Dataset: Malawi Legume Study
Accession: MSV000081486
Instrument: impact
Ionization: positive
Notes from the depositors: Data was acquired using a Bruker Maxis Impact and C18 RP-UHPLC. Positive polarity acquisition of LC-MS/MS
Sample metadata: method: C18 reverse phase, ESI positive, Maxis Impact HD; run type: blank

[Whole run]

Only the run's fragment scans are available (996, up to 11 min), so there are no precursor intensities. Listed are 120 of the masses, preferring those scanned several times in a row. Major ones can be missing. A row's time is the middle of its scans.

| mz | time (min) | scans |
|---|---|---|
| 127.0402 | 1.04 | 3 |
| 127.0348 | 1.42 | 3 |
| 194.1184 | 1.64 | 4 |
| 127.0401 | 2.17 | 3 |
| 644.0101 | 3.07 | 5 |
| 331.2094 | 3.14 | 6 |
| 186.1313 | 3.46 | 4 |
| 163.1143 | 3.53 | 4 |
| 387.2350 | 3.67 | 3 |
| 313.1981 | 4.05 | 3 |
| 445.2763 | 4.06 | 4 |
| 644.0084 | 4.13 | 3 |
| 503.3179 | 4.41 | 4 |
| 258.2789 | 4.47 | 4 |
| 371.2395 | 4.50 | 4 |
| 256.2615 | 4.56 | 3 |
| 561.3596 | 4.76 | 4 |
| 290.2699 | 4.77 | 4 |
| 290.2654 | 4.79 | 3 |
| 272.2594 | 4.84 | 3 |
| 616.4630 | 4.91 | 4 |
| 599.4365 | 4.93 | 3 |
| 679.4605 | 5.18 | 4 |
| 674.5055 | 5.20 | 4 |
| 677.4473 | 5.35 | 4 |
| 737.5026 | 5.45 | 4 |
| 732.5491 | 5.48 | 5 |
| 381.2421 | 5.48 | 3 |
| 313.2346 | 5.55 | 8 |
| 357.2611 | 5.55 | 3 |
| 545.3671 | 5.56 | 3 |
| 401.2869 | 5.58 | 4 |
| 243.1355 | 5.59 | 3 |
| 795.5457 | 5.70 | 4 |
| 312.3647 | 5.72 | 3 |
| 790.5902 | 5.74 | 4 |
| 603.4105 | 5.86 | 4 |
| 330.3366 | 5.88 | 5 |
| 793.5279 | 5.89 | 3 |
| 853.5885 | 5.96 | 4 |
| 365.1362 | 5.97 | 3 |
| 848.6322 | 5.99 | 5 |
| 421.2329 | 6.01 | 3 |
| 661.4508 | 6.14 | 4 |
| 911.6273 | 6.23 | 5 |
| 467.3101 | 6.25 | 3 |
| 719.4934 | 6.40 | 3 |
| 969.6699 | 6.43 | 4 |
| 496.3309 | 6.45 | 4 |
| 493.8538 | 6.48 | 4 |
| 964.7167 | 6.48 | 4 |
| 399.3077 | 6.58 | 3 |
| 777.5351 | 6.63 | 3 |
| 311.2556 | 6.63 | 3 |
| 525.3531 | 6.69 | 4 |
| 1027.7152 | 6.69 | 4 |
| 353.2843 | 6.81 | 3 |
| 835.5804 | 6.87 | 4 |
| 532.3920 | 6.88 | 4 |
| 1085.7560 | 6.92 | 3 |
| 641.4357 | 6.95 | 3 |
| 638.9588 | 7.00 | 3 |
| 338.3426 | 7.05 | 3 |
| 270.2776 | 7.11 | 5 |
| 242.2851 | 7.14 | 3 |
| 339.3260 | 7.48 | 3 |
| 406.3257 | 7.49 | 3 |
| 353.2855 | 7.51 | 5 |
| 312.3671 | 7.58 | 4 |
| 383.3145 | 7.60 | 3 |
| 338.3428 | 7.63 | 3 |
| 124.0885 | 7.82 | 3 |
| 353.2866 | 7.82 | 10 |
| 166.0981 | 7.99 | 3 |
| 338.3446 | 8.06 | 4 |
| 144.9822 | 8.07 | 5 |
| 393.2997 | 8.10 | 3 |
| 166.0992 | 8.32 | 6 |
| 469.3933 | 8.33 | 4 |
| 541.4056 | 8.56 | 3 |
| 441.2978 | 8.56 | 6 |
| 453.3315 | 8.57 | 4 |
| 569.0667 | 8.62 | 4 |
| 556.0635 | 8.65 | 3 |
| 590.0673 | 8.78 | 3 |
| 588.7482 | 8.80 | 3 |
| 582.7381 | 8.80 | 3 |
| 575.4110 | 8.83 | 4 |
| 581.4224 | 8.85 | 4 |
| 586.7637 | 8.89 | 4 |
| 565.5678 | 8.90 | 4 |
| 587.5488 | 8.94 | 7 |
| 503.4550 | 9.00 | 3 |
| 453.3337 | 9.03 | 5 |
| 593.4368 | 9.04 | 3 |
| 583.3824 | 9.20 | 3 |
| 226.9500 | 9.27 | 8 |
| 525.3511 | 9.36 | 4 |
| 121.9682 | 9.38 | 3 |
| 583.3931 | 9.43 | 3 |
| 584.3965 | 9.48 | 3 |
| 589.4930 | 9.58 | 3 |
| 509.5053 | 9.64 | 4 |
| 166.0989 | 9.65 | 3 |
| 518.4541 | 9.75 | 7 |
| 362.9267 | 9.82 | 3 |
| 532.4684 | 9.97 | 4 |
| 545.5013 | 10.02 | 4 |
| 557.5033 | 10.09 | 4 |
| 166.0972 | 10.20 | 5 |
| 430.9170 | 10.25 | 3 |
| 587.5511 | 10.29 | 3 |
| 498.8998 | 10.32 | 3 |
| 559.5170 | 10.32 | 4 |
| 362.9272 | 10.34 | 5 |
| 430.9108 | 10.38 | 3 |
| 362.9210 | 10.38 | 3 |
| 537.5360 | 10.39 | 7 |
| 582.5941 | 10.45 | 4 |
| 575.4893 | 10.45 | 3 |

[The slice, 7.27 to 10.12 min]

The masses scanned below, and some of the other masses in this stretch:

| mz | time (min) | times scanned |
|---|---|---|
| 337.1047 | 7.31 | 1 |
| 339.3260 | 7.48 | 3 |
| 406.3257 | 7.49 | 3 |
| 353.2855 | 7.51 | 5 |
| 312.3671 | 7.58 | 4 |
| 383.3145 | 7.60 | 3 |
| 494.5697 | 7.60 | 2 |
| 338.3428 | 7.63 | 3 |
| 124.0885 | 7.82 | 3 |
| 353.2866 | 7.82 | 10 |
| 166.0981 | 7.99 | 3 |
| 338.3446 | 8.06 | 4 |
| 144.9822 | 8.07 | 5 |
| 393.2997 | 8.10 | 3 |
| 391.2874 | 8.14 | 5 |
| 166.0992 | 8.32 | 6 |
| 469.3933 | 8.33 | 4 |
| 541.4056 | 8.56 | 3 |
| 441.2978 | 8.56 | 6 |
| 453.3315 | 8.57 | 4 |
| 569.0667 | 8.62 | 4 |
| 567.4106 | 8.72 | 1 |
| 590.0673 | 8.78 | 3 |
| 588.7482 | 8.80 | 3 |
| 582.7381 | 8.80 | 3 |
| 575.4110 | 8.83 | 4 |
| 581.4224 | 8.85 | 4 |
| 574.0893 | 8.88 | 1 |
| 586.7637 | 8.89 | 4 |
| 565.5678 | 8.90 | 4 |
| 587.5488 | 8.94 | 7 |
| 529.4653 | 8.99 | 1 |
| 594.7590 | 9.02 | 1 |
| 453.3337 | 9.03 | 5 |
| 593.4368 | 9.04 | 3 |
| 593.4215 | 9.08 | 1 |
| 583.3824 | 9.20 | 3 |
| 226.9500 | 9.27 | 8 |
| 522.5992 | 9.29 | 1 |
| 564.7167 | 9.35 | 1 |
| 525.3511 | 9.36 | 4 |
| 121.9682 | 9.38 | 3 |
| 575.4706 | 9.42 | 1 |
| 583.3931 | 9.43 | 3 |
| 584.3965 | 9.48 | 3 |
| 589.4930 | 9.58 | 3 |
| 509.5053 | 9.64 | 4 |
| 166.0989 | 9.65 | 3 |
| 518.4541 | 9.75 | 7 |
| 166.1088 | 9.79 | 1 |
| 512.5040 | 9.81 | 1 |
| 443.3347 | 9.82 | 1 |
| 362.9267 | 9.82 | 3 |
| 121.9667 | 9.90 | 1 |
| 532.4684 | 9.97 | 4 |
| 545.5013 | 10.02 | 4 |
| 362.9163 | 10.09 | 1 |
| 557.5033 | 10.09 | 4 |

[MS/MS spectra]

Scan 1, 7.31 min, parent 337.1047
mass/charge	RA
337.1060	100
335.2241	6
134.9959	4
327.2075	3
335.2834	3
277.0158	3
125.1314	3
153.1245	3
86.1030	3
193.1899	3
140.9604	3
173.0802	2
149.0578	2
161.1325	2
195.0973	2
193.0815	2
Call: Tentative composition C18H18NaO5+. Another ion of the same compound would help confirm this.

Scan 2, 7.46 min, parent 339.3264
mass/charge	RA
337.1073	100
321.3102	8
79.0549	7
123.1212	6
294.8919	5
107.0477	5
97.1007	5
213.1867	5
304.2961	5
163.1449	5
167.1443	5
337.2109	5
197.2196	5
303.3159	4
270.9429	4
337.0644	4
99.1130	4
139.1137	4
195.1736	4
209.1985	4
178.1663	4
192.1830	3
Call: Tentative composition C22H43O2+. Some main peaks are unassigned, so the spectrum may be mixed.

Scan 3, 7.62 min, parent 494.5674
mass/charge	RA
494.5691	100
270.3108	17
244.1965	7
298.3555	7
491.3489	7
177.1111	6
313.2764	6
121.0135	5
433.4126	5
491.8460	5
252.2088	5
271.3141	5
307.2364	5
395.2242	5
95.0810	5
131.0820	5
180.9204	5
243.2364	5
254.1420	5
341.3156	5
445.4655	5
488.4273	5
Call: Tentative composition C34H72N+. A better scan would help confirm this.

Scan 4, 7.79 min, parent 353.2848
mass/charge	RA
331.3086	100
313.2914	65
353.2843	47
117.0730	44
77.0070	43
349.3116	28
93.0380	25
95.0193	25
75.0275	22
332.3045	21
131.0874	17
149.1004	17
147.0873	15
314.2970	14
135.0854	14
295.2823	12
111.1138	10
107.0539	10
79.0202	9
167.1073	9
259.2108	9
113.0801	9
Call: No annotation.

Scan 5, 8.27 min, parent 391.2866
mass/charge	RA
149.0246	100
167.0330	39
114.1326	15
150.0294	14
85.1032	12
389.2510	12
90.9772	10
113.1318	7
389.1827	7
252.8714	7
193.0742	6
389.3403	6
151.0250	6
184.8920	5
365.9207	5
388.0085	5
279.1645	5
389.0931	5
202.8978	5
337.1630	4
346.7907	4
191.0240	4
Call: Ion C24H39O4+, likely [M+H]+ of C24H38O4; structure open. Likely class: Benzene and substituted derivatives.
Fragment ions:
m/z 167.0330 C8H7O4+
m/z 149.0246 C8H5O3+
m/z 113.1318 C8H17+

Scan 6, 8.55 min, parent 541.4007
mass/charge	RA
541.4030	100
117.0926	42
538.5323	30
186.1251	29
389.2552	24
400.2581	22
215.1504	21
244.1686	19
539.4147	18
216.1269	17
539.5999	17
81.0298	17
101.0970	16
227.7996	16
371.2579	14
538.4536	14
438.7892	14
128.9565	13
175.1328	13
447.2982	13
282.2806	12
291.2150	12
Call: Fragments with one fitting formula: 101.0970 C6H13O+.

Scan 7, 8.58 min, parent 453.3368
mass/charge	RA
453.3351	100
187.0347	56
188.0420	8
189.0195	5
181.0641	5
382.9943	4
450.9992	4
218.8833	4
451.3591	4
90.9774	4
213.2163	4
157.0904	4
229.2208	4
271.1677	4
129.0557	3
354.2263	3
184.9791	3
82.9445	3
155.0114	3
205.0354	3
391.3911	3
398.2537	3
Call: Tentative composition C30H45O3+.

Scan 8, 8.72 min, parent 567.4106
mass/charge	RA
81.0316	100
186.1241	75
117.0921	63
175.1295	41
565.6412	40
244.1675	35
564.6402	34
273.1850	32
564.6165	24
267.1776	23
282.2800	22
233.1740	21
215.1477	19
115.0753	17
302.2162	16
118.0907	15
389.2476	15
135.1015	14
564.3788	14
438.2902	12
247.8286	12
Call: Fragments with one fitting formula: 135.1015 C6H15O3+, 117.0921 C6H13O2+.

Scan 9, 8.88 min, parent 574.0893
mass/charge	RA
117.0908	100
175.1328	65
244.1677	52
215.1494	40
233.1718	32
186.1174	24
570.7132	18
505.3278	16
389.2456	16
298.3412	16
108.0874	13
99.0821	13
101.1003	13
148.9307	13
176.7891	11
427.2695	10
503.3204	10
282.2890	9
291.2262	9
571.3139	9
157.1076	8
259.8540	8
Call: No confident match or formula.

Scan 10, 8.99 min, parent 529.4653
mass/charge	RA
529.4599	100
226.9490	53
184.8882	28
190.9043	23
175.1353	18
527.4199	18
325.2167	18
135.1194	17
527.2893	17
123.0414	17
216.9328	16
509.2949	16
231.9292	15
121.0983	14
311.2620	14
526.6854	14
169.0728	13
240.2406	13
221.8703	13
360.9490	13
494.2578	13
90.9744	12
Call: Unassigned.

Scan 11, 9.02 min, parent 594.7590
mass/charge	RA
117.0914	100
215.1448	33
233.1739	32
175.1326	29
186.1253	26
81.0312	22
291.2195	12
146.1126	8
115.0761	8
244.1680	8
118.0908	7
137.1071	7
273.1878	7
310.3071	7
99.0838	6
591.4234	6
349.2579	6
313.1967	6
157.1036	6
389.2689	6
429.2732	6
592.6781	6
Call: Fragments with one fitting formula: 137.1071 C8H13N2+, 115.0761 C6H11O2+.

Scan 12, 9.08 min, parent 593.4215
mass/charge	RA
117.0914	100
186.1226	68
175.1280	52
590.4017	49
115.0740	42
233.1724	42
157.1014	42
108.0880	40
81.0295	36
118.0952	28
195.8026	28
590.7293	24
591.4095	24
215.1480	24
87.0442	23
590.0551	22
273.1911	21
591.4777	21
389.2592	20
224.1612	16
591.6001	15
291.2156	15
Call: Fragments with one fitting formula: 157.1014 C12H13+, 87.0442 C4H7O2+.

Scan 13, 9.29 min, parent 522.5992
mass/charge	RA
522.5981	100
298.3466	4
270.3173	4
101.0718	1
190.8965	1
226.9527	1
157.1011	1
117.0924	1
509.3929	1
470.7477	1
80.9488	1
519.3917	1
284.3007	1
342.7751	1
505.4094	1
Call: Tentative composition C36H76N+.

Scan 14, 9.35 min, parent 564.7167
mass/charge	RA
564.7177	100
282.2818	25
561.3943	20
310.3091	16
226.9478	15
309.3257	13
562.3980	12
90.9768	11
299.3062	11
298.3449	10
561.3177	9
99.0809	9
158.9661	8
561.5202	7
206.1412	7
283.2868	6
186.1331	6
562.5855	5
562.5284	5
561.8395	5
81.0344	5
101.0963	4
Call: Fragments with one fitting formula: 81.0344 C5H5O+.

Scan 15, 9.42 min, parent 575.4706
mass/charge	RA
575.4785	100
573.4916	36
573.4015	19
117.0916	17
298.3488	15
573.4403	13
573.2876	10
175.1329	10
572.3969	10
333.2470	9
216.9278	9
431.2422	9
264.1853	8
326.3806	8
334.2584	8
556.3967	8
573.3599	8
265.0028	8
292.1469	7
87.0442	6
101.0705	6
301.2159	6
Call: Fragments with one fitting formula: 101.0705 C4H9N2O+, 87.0442 C4H7O2+.

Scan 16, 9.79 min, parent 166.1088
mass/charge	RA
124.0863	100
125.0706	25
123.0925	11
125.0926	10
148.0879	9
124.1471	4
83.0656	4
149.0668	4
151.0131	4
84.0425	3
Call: Ranked ion formulas (unconfirmed): C7H12N5+ 0.71. The first would be C7H11N5 as [M+H]+. Fragments with one fitting formula: 123.0925 C7H11N2+.

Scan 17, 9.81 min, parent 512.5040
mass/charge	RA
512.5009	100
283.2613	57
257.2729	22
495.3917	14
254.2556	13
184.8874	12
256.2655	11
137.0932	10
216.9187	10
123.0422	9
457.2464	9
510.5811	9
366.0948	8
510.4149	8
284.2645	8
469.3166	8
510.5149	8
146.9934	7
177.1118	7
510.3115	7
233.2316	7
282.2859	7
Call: Tentative composition C32H66NO3+.

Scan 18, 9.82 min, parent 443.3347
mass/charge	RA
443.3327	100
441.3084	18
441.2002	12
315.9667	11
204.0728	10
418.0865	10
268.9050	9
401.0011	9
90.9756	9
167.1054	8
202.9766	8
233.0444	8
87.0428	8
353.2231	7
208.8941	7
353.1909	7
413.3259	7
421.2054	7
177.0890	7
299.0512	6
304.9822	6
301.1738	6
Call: Neutral losses: CH2O to 413.3259. Fragments with one fitting formula: 87.0428 C4H7O2+.

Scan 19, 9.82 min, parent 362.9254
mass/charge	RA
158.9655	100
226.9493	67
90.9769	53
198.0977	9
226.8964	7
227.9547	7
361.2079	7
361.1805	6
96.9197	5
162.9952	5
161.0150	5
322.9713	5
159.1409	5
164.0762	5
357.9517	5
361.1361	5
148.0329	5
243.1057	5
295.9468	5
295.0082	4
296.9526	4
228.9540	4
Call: Reads as salt cluster ion.

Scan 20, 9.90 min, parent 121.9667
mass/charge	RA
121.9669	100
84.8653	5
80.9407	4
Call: Reads as inorganic or metal-containing ion. A better scan would help confirm this.

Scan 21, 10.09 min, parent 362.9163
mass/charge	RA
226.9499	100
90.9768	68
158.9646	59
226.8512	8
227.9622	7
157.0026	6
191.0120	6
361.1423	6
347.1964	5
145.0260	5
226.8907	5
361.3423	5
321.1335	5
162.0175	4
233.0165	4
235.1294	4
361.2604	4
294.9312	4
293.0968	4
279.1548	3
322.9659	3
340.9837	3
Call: Reads as inorganic or metal-containing ion.

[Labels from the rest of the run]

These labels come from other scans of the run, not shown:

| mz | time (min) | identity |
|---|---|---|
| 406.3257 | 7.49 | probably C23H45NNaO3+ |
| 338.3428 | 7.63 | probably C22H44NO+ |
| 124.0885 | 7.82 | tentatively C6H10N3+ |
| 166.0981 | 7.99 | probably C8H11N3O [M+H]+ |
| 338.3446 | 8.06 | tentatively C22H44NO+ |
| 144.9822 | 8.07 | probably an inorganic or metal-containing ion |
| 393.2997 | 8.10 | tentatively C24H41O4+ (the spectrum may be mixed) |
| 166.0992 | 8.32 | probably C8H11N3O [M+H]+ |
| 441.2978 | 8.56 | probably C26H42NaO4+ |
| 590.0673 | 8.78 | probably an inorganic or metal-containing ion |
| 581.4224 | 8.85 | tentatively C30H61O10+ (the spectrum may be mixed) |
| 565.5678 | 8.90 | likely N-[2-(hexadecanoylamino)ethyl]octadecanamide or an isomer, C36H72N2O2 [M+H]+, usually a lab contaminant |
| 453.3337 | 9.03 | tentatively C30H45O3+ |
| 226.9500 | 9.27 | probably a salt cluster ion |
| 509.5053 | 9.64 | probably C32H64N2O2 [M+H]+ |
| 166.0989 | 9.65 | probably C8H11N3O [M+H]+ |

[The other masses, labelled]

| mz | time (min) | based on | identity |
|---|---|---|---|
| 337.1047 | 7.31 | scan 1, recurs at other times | tentatively C18H18NaO5+ (perhaps background, or a peak's tail) |
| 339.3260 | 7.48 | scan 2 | tentatively C22H43O2+ (the spectrum may be mixed) |
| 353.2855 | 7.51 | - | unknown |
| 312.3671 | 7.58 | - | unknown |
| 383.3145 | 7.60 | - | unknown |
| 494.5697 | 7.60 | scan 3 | tentatively C34H72N+ |
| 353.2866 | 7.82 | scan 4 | unknown |
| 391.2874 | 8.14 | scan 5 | probably C24H38O4 [M+H]+ |
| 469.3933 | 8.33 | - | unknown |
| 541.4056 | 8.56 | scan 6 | unknown |
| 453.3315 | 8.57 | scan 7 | tentatively C30H45O3+ |
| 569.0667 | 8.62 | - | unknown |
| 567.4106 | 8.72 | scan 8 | unknown |
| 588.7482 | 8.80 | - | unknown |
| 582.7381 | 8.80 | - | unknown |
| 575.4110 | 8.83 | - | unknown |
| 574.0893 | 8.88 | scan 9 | unknown |
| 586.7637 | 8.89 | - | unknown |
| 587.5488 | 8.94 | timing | probably [M+Na]+ of the molecule that gives 565.5678 (likely N-[2-(hexadecanoylamino)ethyl]octadecanamide or an isomer), usually a lab contaminant |
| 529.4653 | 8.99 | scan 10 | unknown |
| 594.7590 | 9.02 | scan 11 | unknown |
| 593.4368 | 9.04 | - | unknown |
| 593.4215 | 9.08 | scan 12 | unknown |
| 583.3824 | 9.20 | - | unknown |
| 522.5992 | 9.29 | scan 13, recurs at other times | tentatively C36H76N+ (perhaps background, or a peak's tail) |
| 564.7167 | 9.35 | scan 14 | unknown |
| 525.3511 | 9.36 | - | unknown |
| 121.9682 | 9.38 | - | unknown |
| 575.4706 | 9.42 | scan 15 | unknown |
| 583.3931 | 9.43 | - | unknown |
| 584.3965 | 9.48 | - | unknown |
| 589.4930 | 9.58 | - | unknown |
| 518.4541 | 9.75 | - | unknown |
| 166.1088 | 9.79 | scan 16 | unknown |
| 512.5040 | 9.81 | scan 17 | tentatively C32H66NO3+ |
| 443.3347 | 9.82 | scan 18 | unknown |
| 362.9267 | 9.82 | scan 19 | probably a salt cluster ion |
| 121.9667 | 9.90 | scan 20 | probably an inorganic or metal-containing ion |
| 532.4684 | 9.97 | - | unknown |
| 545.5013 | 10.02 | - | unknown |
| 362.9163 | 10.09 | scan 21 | probably an inorganic or metal-containing ion |
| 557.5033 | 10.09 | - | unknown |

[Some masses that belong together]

- At 8.90 min, 2 masses probably come from one molecule, likely N-[2-(hexadecanoylamino)ethyl]octadecanamide or an isomer (C36H72N2O2), usually a lab contaminant: 565.5678 [M+H]+ and 587.5488 [M+Na]+.